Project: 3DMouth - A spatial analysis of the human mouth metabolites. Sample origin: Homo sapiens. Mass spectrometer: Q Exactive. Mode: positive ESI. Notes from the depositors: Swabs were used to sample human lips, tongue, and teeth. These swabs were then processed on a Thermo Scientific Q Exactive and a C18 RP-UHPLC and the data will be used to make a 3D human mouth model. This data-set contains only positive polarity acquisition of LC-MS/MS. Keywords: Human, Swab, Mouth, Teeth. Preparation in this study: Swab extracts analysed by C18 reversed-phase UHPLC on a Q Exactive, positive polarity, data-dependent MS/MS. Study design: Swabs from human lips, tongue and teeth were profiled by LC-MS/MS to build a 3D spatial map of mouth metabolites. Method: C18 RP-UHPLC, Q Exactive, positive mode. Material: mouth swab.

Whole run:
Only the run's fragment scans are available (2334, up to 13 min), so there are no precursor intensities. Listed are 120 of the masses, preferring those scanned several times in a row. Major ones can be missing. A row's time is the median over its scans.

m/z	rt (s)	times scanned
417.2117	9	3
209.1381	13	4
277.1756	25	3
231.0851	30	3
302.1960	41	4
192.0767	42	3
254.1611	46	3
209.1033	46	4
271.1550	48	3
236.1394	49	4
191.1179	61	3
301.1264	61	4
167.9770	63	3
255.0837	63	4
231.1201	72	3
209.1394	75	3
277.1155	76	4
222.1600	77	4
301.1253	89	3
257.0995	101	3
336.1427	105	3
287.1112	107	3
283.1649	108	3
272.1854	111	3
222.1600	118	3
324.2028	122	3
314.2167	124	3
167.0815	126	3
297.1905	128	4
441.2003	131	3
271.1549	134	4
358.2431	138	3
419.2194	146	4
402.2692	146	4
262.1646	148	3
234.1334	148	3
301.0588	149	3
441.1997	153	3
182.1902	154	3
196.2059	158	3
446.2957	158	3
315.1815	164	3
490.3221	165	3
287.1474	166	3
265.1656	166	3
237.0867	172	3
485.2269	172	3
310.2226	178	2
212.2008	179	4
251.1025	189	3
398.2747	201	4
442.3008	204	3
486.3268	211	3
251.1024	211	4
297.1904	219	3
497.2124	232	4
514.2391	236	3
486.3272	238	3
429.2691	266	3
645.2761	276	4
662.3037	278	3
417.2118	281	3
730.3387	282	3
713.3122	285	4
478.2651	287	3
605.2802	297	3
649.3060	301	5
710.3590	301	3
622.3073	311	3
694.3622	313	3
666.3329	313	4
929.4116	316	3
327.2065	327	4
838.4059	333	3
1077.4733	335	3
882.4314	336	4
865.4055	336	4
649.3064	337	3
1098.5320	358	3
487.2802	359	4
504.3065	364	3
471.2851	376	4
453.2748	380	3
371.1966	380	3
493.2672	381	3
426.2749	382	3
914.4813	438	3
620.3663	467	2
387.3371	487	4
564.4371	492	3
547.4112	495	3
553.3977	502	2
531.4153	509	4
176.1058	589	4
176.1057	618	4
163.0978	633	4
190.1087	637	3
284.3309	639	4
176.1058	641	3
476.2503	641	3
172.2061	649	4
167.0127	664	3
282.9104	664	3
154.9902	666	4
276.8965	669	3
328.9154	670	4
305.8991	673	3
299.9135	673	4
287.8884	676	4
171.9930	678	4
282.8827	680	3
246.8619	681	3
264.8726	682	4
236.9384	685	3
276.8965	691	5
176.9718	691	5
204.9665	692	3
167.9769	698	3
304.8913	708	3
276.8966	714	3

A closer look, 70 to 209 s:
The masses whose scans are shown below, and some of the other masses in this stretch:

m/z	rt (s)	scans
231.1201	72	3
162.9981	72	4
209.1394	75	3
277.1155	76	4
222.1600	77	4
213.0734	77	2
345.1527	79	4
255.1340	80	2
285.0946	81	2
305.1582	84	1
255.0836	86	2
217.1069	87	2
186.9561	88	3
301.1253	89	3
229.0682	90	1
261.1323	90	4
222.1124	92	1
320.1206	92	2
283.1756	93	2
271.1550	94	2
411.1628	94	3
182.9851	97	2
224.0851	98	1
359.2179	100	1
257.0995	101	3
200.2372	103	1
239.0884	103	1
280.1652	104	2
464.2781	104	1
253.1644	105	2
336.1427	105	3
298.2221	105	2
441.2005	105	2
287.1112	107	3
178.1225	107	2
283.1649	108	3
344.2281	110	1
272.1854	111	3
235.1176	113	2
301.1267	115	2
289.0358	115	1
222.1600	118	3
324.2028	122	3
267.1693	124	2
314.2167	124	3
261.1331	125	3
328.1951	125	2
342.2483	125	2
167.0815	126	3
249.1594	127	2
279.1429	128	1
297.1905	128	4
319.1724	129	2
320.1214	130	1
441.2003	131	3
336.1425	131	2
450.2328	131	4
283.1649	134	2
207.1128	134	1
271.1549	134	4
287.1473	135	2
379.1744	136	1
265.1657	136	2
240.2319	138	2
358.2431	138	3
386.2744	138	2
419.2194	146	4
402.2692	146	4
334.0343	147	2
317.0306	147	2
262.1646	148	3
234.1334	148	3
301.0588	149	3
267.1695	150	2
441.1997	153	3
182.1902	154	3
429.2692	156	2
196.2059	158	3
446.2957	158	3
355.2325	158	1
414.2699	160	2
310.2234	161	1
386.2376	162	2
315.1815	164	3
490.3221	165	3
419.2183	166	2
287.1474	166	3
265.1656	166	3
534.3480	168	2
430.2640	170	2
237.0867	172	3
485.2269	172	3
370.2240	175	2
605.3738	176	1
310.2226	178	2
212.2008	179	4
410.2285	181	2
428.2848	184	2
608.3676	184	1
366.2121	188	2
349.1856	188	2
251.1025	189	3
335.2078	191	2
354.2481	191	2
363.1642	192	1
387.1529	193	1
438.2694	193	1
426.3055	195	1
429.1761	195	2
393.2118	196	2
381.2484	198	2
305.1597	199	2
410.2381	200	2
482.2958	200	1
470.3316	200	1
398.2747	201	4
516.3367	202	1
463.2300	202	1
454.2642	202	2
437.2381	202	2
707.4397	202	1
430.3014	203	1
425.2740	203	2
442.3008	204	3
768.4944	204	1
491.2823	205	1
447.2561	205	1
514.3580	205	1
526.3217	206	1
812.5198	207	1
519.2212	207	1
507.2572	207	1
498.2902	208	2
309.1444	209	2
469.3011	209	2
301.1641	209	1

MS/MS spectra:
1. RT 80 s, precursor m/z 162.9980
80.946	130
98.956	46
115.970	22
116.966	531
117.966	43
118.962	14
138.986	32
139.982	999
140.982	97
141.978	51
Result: Reads as inorganic or metal-containing ion. Estimated probability 0.80.

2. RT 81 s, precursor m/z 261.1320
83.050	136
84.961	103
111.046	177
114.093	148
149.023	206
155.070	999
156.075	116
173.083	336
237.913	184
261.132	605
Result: Probably not a sample metabolite as such: magnesium adduct ion, MgC12H19N3O2+. Estimated probability 0.65.

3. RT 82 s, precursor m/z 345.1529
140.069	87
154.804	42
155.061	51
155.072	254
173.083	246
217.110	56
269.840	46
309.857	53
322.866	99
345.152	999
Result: Best ion formula, uncertain: C14H26NaO8+. Another ion of the same compound would help confirm this.

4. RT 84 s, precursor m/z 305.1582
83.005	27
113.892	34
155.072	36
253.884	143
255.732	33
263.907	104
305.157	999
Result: Best ion formula, uncertain: C12H26NaO7+. A better scan would help confirm this.

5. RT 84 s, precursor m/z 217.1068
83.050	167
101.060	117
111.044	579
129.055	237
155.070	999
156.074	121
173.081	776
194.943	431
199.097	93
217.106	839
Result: Best ion formula, uncertain: C10H17O5+. Estimated probability 0.86.
Peak assignments: 217.106: precursor; 199.097: C10H15O4+ (loss of H2O); 173.081: C8H13O4+ (loss of C2H4O); 129.055: C6H9O3+ (loss of C4H8O2); 111.044: C6H7O2+; 101.060: C5H9O2+; 83.050: C5H7O+

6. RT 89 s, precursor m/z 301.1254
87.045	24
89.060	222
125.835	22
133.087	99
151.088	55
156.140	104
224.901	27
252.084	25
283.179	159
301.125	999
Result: Best ion formula, uncertain: C13H18N4NaO3+. Another ion of the same compound would help confirm this. Estimated probability 0.54.
Peak assignments: 301.125: precursor; 151.088: C8H11N2O+; 87.045: C4H7O2+

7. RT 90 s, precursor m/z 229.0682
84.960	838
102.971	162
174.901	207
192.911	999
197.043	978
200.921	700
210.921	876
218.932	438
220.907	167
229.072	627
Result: Mass differences fit CH4O to 197.043.

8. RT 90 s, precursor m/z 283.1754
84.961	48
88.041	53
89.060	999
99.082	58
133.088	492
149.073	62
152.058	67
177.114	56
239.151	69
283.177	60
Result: [M+H]+ of C12H26O7, probably Hexaethylene glycol, OCCOCCOCCOCCOCCOCCO. Estimated probability 0.80.
Peak assignments: 283.177: precursor; 239.151: C10H23O6+ (loss of C2H4O); 177.114: C8H17O4+ (*CCOCCOCCOCCO); 99.082: C6H11O+; 89.060: C4H9O2+ (*CCOCCO)
Structure candidates for C12H26O7 [M+H]+, most likely first: Hexaethylene glycol, OCCOCCOCCOCCOCCOCCO (0.80); none of these (0.20)

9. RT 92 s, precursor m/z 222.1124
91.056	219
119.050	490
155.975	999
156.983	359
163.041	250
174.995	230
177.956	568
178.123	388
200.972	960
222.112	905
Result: The ion is C12H16NO3+. A better scan would help confirm this. Much of the strong signal is not assigned to this ion.

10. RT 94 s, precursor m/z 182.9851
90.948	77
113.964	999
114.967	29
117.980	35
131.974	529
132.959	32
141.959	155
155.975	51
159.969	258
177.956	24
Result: Reads as inorganic or metal-containing ion. Estimated probability 0.80.

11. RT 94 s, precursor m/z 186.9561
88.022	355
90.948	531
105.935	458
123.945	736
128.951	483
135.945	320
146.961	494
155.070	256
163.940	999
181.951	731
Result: Reads as inorganic or metal-containing ion. Estimated probability 0.80.

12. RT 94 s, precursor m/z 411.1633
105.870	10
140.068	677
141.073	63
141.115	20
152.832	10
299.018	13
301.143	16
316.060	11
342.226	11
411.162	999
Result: The ion is C18H28NaO9+. Another ion of the same compound would help confirm this.

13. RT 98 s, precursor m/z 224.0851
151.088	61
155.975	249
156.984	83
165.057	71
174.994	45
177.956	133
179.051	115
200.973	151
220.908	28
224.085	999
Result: Unassigned.

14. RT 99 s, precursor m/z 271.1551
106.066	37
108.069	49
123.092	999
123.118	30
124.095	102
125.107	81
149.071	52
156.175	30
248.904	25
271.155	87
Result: Likely formula C15H18N4O ([M+H]+, ion C15H19N4O+). Estimated probability 0.84.
Peak assignments: 271.155: precursor; 149.071: C8H9N2O+; 125.107: C7H13N2+; 123.092: C7H11N2+
Structure candidates for C15H18N4O [M+H]+, most likely first: 1,3-bis(5-amino-2-methylphenyl)urea, Cc1ccc(N)cc1NC(=O)Nc1cc(N)ccc1C (0.32); 1,3-bis(3-amino-4-methylphenyl)urea, Cc1ccc(NC(=O)Nc2ccc(C)c(N)c2)cc1N (0.12); none of these (0.56)

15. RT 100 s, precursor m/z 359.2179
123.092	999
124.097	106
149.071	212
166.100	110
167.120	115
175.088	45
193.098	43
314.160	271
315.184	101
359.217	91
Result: Best ion formula, uncertain: C18H27N6O2+. Estimated probability 0.65.
Peak assignments: 359.217: precursor; 315.184: C17H23N4O2+ (loss of CH4N2); 314.160: C16H20N5O2+ (loss of C2H7N); 193.098: C10H13N2O2+; 175.088: C10H11N2O+; 149.071: C8H9N2O+; 123.092: C7H11N2+

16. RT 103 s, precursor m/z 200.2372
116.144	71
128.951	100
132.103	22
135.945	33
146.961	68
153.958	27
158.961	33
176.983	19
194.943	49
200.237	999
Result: Best ion formula, uncertain: C13H30N+. A better scan would help confirm this.

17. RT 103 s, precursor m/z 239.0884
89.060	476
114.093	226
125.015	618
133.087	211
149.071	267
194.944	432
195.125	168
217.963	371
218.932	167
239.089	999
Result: Best ion formula, uncertain: C10H16NaO5+. Another ion of the same compound would help confirm this. Much of the strong signal is not assigned to this ion.

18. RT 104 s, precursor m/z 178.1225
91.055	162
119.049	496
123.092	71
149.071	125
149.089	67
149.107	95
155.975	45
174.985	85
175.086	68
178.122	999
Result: Best ion formula, uncertain: C11H16NO+. Estimated probability 0.59.
Peak assignments: 178.122: precursor; 119.049: C8H7O+ (loss of C3H9N); 91.055: C7H7+ (loss of C4H9NO)

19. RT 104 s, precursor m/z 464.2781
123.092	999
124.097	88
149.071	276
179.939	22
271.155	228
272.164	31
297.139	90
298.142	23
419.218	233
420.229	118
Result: Mass differences fit C2H7N to 419.218. Fragments with one fitting formula: 123.092 C7H11N2+.

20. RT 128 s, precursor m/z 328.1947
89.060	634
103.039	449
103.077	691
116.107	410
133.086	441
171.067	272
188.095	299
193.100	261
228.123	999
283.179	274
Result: Best ion formula, uncertain: C13H30NO8+. Estimated probability 0.81.
Peak assignments: 228.123: C11H18NO4+; 103.077: C5H11O2+; 103.039: C4H7O3+; 89.060: C4H9O2+

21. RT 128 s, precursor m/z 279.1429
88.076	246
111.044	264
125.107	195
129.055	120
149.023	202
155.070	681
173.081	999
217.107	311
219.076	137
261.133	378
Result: Tentatively O=C(CCCCC(=O)OCCOCCO)OCCO or a related isomer (C12H22O7, [M+H]+). Estimated probability 0.52.
Peak assignments: 261.133: C12H21O6+ (loss of H2O); 217.107: C10H17O5+ (loss of C2H6O2); 173.081: C8H13O4+; 149.023: C8H5O3+; 129.055: C6H9O3+; 111.044: C6H7O2+
Structure candidates for C12H22O7 [M+H]+, most likely first: O=C(CCCCC(=O)OCCOCCO)OCCO (0.27); 6-[2-[2-(2-hydroxyethoxy)ethoxy]ethoxy]-6-oxohexanoic acid, O=C(O)CCCCC(=O)OCCOCCOCCO (0.03); none of these (0.70)

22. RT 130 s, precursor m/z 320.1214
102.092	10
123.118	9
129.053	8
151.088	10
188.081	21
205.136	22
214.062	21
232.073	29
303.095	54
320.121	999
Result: Likely formula C13H19N3O5 ([M+Na]+, ion C13H19N3NaO5+). Estimated probability 0.88. Likely class: Benzene and substituted derivatives.
Peak assignments: 320.121: precursor; 303.095: C13H16N2NaO5+ (loss of NH3); 232.073: C11H10N3O3+; 214.062: C11H8N3O2+; 151.088: C8H11N2O+; 123.118: C9H15+; 102.092: C5H12NO+

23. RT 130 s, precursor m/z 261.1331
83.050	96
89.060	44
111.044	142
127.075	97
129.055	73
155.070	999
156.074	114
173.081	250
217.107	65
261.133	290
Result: Probably not a sample metabolite as such: magnesium adduct ion, MgC12H19N3O2+. Estimated probability 0.65.

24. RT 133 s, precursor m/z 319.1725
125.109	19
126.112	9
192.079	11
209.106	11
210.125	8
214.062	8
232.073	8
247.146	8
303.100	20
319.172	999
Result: The ion is C13H28NaO7+. Another ion of the same compound would help confirm this.

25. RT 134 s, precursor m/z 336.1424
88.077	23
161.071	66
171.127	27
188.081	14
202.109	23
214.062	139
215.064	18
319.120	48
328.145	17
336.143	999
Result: Likely formula C16H19N5O2 ([M+Na]+, ion C16H19N5NaO2+). A better scan would help confirm this. Estimated probability 0.75.
Peak assignments: 336.143: precursor; 319.120: C16H16N4NaO2+ (loss of NH3); 202.109: C10H12N5+; 161.071: C9H9N2O+; 88.077: C4H10NO+

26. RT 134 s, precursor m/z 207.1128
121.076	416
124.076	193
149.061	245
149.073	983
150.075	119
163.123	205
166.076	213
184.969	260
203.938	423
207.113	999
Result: The ion is C11H15N2O2+. A better scan would help confirm this.

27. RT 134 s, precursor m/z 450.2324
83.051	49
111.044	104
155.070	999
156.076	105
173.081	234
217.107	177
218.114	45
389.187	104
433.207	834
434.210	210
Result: [M+NH4]+ of C20H32O10, probably 1,4,7,14,17,20-hexaoxacyclohexacosane-8,13,21,26-tetrone, O=C1CCCCC(=O)OCCOCCOC(=O)CCCCC(=O)OCCOCCO1. Estimated probability 0.73. Likely class: Carboxylic acids and derivatives.
Peak assignments: 433.207: C20H33O10+ (loss of NH3); 217.107: C10H17O5+; 173.081: C8H13O4+; 111.044: C6H7O2+; 83.051: C5H7O+
Structure candidates for C20H32O10 [M+NH4]+, most likely first: 1,4,7,14,17,20-hexaoxacyclohexacosane-8,13,21,26-tetrone, O=C1CCCCC(=O)OCCOCCOC(=O)CCCCC(=O)OCCOCCO1 (0.73); none of these (0.27)

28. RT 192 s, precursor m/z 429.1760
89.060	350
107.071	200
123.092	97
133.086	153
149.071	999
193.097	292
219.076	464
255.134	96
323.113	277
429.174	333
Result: Best ion formula, uncertain: C21H25N4O6+. Estimated probability 0.56.
Peak assignments: 429.174: precursor; 323.113: C17H15N4O3+; 255.134: C12H19N2O4+; 219.076: C11H11N2O3+; 193.097: C10H13N2O2+; 149.071: C8H9N2O+; 123.092: C7H11N2+; 107.071: C4H11O3+
Structure candidates for C21H24N4O6 [M+H]+, most likely first: Cc1ccc(NC(=O)Nc2ccc(C)c(NC(=O)OCCOCCO)c2)cc1N=C=O (in silico) (0.14); none of these (0.86)

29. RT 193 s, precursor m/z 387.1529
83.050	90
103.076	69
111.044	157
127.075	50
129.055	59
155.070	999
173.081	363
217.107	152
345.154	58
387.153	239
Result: Likely formula C18H24N2O6 ([M+Na]+, ion C18H24N2NaO6+). Another ion of the same compound would help confirm this. Estimated probability 0.75.
Peak assignments: 387.153: precursor; 173.081: C8H13O4+; 129.055: C6H9O3+; 127.075: C7H11O2+; 111.044: C6H7O2+; 103.076: C5H11O2+; 83.050: C5H7O+

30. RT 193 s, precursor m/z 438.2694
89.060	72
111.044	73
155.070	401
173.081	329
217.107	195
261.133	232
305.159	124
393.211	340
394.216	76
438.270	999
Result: Mass differences fit C2H7N to 393.211. Fragments with one fitting formula: 89.060 C4H9O2+. Tentative formulas, best first: C24H40NO4S+, score 0.48; C20H40NO9+, score 0.31.

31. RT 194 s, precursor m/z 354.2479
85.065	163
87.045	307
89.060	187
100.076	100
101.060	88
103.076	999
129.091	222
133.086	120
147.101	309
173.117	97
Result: Likely formula C16H32O7 ([M+NH4]+, ion C16H36NO7+). A better scan would help confirm this. Estimated probability 0.79.
Peak assignments: 173.117: C9H17O3+; 147.101: C7H15O3+; 129.091: C7H13O2+; 103.076: C5H11O2+; 101.060: C5H9O2+; 89.060: C4H9O2+; 87.045: C4H7O2+; 85.065: C5H9O+

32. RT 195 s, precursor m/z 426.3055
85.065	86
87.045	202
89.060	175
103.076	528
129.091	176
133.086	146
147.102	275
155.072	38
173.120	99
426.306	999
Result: Fragments with one fitting formula: 89.060 C4H9O2+, 87.045 C4H7O2+. Tentative formulas, best first: C20H44NO8+, score 0.12.

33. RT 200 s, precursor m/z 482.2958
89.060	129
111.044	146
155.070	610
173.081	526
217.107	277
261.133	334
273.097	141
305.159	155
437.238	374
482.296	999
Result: Best ion formula, uncertain: C22H44NO10+. Estimated probability 0.60.
Peak assignments: 482.296: precursor; 437.238: C20H37O10+ (loss of C2H7N); 305.159: C14H25O7+; 261.133: C12H21O6+; 217.107: C10H17O5+; 173.081: C8H13O4+; 111.044: C6H7O2+; 89.060: C4H9O2+

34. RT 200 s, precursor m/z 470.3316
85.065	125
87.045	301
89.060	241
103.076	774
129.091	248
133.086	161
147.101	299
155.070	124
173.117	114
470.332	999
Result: Fragments with one fitting formula: 89.060 C4H9O2+, 87.045 C4H7O2+.

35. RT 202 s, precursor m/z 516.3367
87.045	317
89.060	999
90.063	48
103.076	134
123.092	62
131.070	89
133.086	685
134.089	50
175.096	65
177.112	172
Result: Best ion formula, uncertain: C23H50NO11+. Estimated probability 0.67.
Peak assignments: 177.112: C8H17O4+; 175.096: C8H15O4+; 131.070: C6H11O3+; 103.076: C5H11O2+; 89.060: C4H9O2+; 87.045: C4H7O2+
Structure candidates for C23H46O11 [M+NH4]+, most likely first: C=CCOCCOCCOCCOCCOCCOCCOCCOCCOCCOCCO (0.15); C=C(C)OCCOCCOCCOCCOCCOCCOCCOCCOCCOCCO (in silico) (0.07); none of these (0.78)

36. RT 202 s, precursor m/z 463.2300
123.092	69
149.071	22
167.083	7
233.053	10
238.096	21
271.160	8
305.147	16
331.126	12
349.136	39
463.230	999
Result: Best ion formula, uncertain: C20H40KO9+. Another ion of the same compound would help confirm this.

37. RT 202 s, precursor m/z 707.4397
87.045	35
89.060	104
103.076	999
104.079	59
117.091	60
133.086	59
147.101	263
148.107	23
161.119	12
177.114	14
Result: Best ion formula, uncertain: C32H67O16+. Estimated probability 0.64.
Peak assignments: 147.101: C7H15O3+; 117.091: C6H13O2+; 103.076: C5H11O2+; 89.060: C4H9O2+
Structure candidates for C32H66O16 [M+H]+, most likely first: COCCOCCOCCOCCOCCOCCOCCOCCOCCOCCOCCOCCOCCOCCOCCOC (0.46); none of these (0.54)

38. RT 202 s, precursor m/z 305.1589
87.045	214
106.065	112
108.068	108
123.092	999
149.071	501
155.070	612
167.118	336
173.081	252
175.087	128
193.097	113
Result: The ion is C14H25O7+. A better scan would help confirm this. Much of the strong signal is not assigned to this ion.

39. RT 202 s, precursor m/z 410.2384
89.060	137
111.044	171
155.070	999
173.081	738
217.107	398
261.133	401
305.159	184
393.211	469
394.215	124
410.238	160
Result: Likely formula C18H32O9 ([M+NH4]+, ion C18H36NO9+). Estimated probability 0.89.
Peak assignments: 410.238: precursor; 393.211: C18H33O9+ (loss of NH3); 305.159: C14H25O7+; 261.133: C12H21O6+; 217.107: C10H17O5+; 173.081: C8H13O4+; 111.044: C6H7O2+; 89.060: C4H9O2+
Structure candidates for C18H32O9 [M+NH4]+, most likely first: O=C1CCCCC(=O)OCCOCCOCCOCCOCCOCCO1 (in silico) (0.12); none of these (0.88)

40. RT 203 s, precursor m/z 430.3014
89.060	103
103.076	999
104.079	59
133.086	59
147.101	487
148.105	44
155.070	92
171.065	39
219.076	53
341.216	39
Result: Best ion formula, uncertain: C19H44NO9+. Estimated probability 0.75.
Peak assignments: 147.101: C7H15O3+; 103.076: C5H11O2+; 89.060: C4H9O2+

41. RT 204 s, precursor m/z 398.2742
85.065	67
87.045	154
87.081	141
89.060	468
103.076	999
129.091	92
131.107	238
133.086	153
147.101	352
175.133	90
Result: Tentatively C=CCOCCOCCOCCOCCOCCOCCOCCOC (C18H36O8, [M+NH4]+). Estimated probability 0.66.
Peak assignments: 175.133: C9H19O3+; 147.101: C7H15O3+; 131.107: C7H15O2+; 129.091: C7H13O2+; 103.076: C5H11O2+; 89.060: C4H9O2+; 87.081: C5H11O+; 87.045: C4H7O2+; 85.065: C5H9O+
Structure candidates for C18H36O8 [M+NH4]+, most likely first: C=CCOCCOCCOCCOCCOCCOCCOCCOC (0.66); none of these (0.34)

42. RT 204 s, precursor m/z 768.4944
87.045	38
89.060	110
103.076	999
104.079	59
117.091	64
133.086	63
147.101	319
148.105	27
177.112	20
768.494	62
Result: Tentatively COCCOCCOCCOCCOCCOCCOCCOCCOCCOCCOCCOCCOCCOCCOCCOCCOC (C34H70O17, [M+NH4]+). Estimated probability 0.64.
Peak assignments: 768.494: precursor; 147.101: C7H15O3+; 117.091: C6H13O2+; 103.076: C5H11O2+; 89.060: C4H9O2+
Structure candidates for C34H70O17 [M+NH4]+, most likely first: COCCOCCOCCOCCOCCOCCOCCOCCOCCOCCOCCOCCOCCOCCOCCOCCOC (0.64); none of these (0.36)

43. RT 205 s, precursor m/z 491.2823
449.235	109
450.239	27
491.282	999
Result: Tentatively C=CCOCCOCCOCCOCCOCCOCCOCCOCCOCCOC (C22H44O10, [M+Na]+). Estimated probability 0.56. Likely class: Organooxygen compounds. Another ion of the same compound would help confirm this.
Peak assignments: 491.282: precursor; 449.235: C19H38NaO10+ (loss of C3H6)

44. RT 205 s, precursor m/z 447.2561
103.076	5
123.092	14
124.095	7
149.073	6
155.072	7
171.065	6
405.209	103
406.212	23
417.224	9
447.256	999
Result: Likely formula C20H40O9 ([M+Na]+, ion C20H40NaO9+). Another ion of the same compound would help confirm this. Estimated probability 0.87.
Peak assignments: 447.256: precursor; 405.209: C17H34NaO9+ (loss of C3H6); 171.065: C8H11O4+; 103.076: C5H11O2+

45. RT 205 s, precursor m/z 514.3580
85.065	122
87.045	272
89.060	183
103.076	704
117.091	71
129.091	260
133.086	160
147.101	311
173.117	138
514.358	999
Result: Fragments with one fitting formula: 89.060 C4H9O2+, 87.045 C4H7O2+.

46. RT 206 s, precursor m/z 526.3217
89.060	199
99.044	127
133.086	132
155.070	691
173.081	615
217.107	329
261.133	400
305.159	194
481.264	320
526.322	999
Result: Best ion formula, uncertain: C24H48NO11+. Estimated probability 0.53.
Peak assignments: 526.322: precursor; 481.264: C22H41O11+ (loss of C2H7N); 305.159: C14H25O7+; 261.133: C12H21O6+; 217.107: C10H17O5+; 173.081: C8H13O4+; 99.044: C5H7O2+; 89.060: C4H9O2+

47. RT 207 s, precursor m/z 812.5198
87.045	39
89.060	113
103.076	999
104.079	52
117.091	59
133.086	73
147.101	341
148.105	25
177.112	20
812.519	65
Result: Tentatively COCCOCCOCCOCCOCCOCCOCCOCCOCCOCCOCCOCCOCCOCCOCCOCCOCCOC (C36H74O18, [M+NH4]+). Estimated probability 0.58. Likely class: Organooxygen compounds.
Peak assignments: 812.519: precursor; 147.101: C7H15O3+; 117.091: C6H13O2+; 103.076: C5H11O2+; 89.060: C4H9O2+
Structure candidates for C36H74O18 [M+NH4]+, most likely first: COCCOCCOCCOCCOCCOCCOCCOCCOCCOCCOCCOCCOCCOCCOCCOCCOCCOC (0.58); COCCOCCOCCOCCOCCOCC(COCCOCCOCCOCCOCCOC)OCCOCCOCCOCCOCCOC (0.05); none of these (0.37)

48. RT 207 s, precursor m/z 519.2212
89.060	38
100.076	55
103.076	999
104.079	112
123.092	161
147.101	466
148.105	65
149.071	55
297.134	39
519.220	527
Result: Likely formula C22H40O11 ([M+K]+, ion C22H40KO11+). Another ion of the same compound would help confirm this. Estimated probability 0.81.
Peak assignments: 519.220: precursor; 147.101: C7H15O3+; 103.076: C5H11O2+

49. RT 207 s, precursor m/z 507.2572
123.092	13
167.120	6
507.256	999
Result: Comes out with scan 43, and the two masses fit one molecule, C22H44O10, as [M+Na]+ there and [M+K]+ here. That would make the ion C22H44KO10+.

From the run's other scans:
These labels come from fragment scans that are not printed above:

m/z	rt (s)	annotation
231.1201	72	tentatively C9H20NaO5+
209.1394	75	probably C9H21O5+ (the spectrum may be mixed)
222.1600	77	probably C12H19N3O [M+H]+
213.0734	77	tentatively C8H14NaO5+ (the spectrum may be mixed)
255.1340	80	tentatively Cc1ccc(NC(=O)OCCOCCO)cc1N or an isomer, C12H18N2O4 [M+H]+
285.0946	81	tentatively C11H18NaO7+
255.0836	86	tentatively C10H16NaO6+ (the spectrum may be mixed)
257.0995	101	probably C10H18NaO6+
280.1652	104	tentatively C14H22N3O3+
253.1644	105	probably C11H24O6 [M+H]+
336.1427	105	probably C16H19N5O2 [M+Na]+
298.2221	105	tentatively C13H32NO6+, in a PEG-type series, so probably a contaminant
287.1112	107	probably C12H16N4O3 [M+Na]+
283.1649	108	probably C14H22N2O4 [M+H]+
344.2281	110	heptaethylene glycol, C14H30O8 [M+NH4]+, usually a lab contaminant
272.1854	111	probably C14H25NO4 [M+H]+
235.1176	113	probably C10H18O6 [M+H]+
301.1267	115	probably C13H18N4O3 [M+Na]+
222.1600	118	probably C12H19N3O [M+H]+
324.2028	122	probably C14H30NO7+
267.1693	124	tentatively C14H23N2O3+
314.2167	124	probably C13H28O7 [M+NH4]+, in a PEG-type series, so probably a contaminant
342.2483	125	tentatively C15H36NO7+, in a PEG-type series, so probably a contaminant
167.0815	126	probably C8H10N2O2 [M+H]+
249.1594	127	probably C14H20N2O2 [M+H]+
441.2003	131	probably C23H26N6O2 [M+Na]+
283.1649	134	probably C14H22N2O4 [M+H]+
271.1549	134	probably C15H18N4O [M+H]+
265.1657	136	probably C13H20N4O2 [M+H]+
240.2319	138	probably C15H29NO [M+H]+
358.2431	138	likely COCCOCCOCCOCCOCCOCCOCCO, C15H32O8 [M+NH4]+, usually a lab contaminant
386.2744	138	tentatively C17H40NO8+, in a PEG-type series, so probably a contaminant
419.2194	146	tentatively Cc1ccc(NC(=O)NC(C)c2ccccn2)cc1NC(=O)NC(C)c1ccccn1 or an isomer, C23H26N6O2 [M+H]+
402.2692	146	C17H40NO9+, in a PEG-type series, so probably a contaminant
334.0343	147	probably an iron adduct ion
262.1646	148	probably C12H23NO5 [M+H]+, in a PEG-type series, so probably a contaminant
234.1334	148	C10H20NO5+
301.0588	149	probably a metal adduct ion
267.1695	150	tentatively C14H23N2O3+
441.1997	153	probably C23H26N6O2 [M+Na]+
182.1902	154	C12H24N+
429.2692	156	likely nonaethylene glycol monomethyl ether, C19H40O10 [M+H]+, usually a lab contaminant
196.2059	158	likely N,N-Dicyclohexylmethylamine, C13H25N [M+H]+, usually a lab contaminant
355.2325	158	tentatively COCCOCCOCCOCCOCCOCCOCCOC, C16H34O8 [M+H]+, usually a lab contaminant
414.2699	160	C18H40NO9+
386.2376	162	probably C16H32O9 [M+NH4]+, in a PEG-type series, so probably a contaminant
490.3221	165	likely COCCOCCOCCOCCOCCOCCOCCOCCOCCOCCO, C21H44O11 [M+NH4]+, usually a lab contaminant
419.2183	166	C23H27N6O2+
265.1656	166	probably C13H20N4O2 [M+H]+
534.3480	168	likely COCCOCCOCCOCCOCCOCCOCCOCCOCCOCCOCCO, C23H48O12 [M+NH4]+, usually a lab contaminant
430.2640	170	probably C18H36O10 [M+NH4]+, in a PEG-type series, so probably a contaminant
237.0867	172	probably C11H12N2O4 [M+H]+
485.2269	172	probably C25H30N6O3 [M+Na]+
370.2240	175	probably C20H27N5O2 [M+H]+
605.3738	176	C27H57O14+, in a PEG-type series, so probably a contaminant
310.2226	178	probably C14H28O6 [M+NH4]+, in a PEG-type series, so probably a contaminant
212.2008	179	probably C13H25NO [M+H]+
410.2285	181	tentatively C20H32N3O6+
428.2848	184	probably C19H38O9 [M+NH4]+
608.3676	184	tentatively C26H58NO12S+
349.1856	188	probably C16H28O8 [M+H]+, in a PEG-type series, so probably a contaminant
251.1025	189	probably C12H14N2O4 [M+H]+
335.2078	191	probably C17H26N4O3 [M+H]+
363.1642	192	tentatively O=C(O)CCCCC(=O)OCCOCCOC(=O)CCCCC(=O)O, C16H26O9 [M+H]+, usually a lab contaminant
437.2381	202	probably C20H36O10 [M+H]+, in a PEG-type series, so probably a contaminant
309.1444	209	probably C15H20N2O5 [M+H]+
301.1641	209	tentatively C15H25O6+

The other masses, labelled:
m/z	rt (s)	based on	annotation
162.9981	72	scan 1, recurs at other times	probably an inorganic or metal-containing ion (perhaps background, or a peak's tail)
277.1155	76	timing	probably [M+Na]+ of the molecule that gives 255.1340 (tentatively Cc1ccc(NC(=O)OCCOCCO)cc1N or an isomer)
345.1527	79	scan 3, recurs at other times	tentatively C14H26NaO8+ (perhaps background, or a peak's tail)
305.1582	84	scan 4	tentatively C12H26NaO7+
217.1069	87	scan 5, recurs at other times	tentatively C10H17O5+ (perhaps background, or a peak's tail)
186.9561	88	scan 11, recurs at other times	probably an inorganic or metal-containing ion (perhaps background, or a peak's tail)
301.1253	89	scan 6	tentatively C13H18N4NaO3+
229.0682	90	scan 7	not assigned
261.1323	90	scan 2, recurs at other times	probably a magnesium adduct ion (perhaps background, or a peak's tail)
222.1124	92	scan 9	probably C12H16NO3+ (the spectrum may be mixed)
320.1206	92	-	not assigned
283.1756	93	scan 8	likely Hexaethylene glycol, C12H26O7 [M+H]+, usually a lab contaminant
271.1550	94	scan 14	probably C15H18N4O [M+H]+
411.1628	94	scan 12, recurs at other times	probably C18H28NaO9+ (perhaps background, or a peak's tail)
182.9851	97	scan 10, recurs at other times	probably an inorganic or metal-containing ion (perhaps background, or a peak's tail)
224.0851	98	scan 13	not assigned
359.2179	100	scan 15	tentatively C18H27N6O2+
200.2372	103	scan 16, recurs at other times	tentatively C13H30N+ (perhaps background, or a peak's tail)
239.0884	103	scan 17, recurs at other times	tentatively C10H16NaO5+ (the spectrum may be mixed) (perhaps background, or a peak's tail)
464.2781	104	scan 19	not assigned
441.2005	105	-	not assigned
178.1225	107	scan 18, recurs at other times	tentatively C11H16NO+ (perhaps background, or a peak's tail)
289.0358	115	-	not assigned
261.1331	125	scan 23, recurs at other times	probably a magnesium adduct ion (perhaps background, or a peak's tail)
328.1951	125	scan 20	tentatively C13H30NO8+
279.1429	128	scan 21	tentatively O=C(CCCCC(=O)OCCOCCO)OCCO or an isomer, C12H22O7 [M+H]+, usually a lab contaminant
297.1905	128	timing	probably [M+H]+ of the molecule that gives 314.2167 (C13H28O7), in a PEG-type series, so probably a contaminant
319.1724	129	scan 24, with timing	probably [M+Na]+ of the molecule that gives 314.2167 (C13H28O7), in a PEG-type series, so probably a contaminant
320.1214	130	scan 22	probably C13H19N3O5 [M+Na]+
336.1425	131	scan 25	probably C16H19N5O2 [M+Na]+
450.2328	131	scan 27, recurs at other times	likely 1,4,7,14,17,20-hexaoxacyclohexacosane-8,13,21,26-tetrone, C20H32O10 [M+NH4]+, usually a lab contaminant (perhaps background, or a peak's tail)
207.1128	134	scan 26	probably C11H15N2O2+
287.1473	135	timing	probably [M+Na]+ of the molecule that gives 265.1657 (C13H20N4O2)
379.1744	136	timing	probably [M+K]+ of the molecule that gives 358.2431 (likely COCCOCCOCCOCCOCCOCCOCCO), usually a lab contaminant
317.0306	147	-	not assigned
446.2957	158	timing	probably [M+NH4]+ of the molecule that gives 429.2692 (likely nonaethylene glycol monomethyl ether), usually a lab contaminant
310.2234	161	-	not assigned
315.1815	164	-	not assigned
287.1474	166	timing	probably [M+Na]+ of the molecule that gives 265.1656 (C13H20N4O2)
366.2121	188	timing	probably [M+NH4]+ of the molecule that gives 349.1856 (C16H28O8), in a PEG-type series, so probably a contaminant
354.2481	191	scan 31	probably C16H32O7 [M+NH4]+, in a PEG-type series, so probably a contaminant
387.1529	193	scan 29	probably C18H24N2O6 [M+Na]+
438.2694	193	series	probably an ethoxylated polymer, one of a series 44.026 Da apart in neutral mass
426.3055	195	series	probably an ethoxylated polymer, one of a series 44.026 Da apart in neutral mass
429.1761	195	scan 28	tentatively C21H25N4O6+
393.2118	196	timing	probably [M+H]+ of the molecule that gives 410.2381 (C18H32O9), in a PEG-type series, so probably a contaminant
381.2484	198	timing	probably [M+H]+ of the molecule that gives 398.2747 (tentatively C=CCOCCOCCOCCOCCOCCOCCOCCOC), usually a lab contaminant
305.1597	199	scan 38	probably C14H25O7+ (the spectrum may be mixed), in a PEG-type series, so probably a contaminant
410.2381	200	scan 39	probably C18H32O9 [M+NH4]+, in a PEG-type series, so probably a contaminant
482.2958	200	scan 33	tentatively C22H44NO10+, in a PEG-type series, so probably a contaminant
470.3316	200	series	probably an ethoxylated polymer, one of a series 44.026 Da apart in neutral mass
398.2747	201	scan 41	tentatively C=CCOCCOCCOCCOCCOCCOCCOCCOC, C18H36O8 [M+NH4]+, usually a lab contaminant
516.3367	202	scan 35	tentatively C23H50NO11+
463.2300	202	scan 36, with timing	probably [M+K]+ of the molecule that gives 447.2561 (C20H40O9)
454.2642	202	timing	probably [M+NH4]+ of the molecule that gives 437.2381 (C20H36O10), in a PEG-type series, so probably a contaminant
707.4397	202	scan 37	tentatively C32H67O16+
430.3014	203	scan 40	tentatively C19H44NO9+
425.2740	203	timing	probably [M+H]+ of the molecule that gives 447.2561 (C20H40O9)
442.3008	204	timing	probably [M+NH4]+ of the molecule that gives 447.2561 (C20H40O9)
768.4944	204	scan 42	tentatively COCCOCCOCCOCCOCCOCCOCCOCCOCCOCCOCCOCCOCCOCCOCCOCCOC, C34H70O17 [M+NH4]+, usually a lab contaminant
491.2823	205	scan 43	tentatively C=CCOCCOCCOCCOCCOCCOCCOCCOCCOCCOC, C22H44O10 [M+Na]+, usually a lab contaminant
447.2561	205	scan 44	probably C20H40O9 [M+Na]+
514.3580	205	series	probably an ethoxylated polymer, one of a series 44.026 Da apart in neutral mass
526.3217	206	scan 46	tentatively C24H48NO11+, in a PEG-type series, so probably a contaminant
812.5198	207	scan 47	tentatively COCCOCCOCCOCCOCCOCCOCCOCCOCCOCCOCCOCCOCCOCCOCCOCCOCCOC, C36H74O18 [M+NH4]+, usually a lab contaminant
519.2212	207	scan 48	probably C22H40O11 [M+K]+
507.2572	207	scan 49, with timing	probably [M+K]+ of the molecule that gives 491.2823 (tentatively C=CCOCCOCCOCCOCCOCCOCCOCCOCCOCCOC), usually a lab contaminant
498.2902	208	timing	probably [M+NH4]+ of the molecule that gives 519.2212 (C22H40O11)
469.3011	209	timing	probably [M+H]+ of the molecule that gives 491.2823 (tentatively C=CCOCCOCCOCCOCCOCCOCCOCCOCCOCCOC), usually a lab contaminant

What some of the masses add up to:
- At 80 s, 2 masses probably come from one molecule, tentatively Cc1ccc(NC(=O)OCCOCCO)cc1N or an isomer (C12H18N2O4): 255.1340 [M+H]+ and 277.1155 [M+Na]+.
- At 124 s, 3 masses probably come from one molecule, C13H28O7, in a PEG-type series, so probably a contaminant: 314.2167 [M+NH4]+, 297.1905 [M+H]+ and 319.1724 [M+Na]+.
- At 136 s, 2 masses probably come from one molecule, C13H20N4O2: 265.1657 [M+H]+ and 287.1473 [M+Na]+.
- At 138 s, 2 masses probably come from one molecule, likely COCCOCCOCCOCCOCCOCCOCCO (C15H32O8), usually a lab contaminant: 358.2431 [M+NH4]+ and 379.1744 [M+K]+.
- At 156 s, 2 masses probably come from one molecule, likely nonaethylene glycol monomethyl ether (C19H40O10), usually a lab contaminant: 429.2692 [M+H]+ and 446.2957 [M+NH4]+.
- At 166 s, 2 masses probably come from one molecule, C13H20N4O2: 265.1656 [M+H]+ and 287.1474 [M+Na]+.
- At 188 s, 2 masses probably come from one molecule, C16H28O8, in a PEG-type series, so probably a contaminant: 349.1856 [M+H]+ and 366.2121 [M+NH4]+.
- At 200 s, 2 masses probably come from one molecule, C18H32O9, in a PEG-type series, so probably a contaminant: 410.2381 [M+NH4]+ and 393.2118 [M+H]+.
- At 201 s, 2 masses probably come from one molecule, tentatively C=CCOCCOCCOCCOCCOCCOCCOCCOC (C18H36O8), usually a lab contaminant: 398.2747 [M+NH4]+ and 381.2484 [M+H]+.
- At 202 s, 2 masses probably come from one molecule, C20H36O10, in a PEG-type series, so probably a contaminant: 437.2381 [M+H]+ and 454.2642 [M+NH4]+.
- At 205 s, 3 masses probably come from one molecule, tentatively C=CCOCCOCCOCCOCCOCCOCCOCCOCCOCCOC (C22H44O10), usually a lab contaminant: 491.2823 [M+Na]+, 469.3011 [M+H]+ and 507.2572 [M+K]+.
- At 205 s, 4 masses probably come from one molecule, C20H40O9: 447.2561 [M+Na]+, 425.2740 [M+H]+, 442.3008 [M+NH4]+ and 463.2300 [M+K]+.
- At 207 s, 2 masses probably come from one molecule, C22H40O11: 519.2212 [M+K]+ and 498.2902 [M+NH4]+.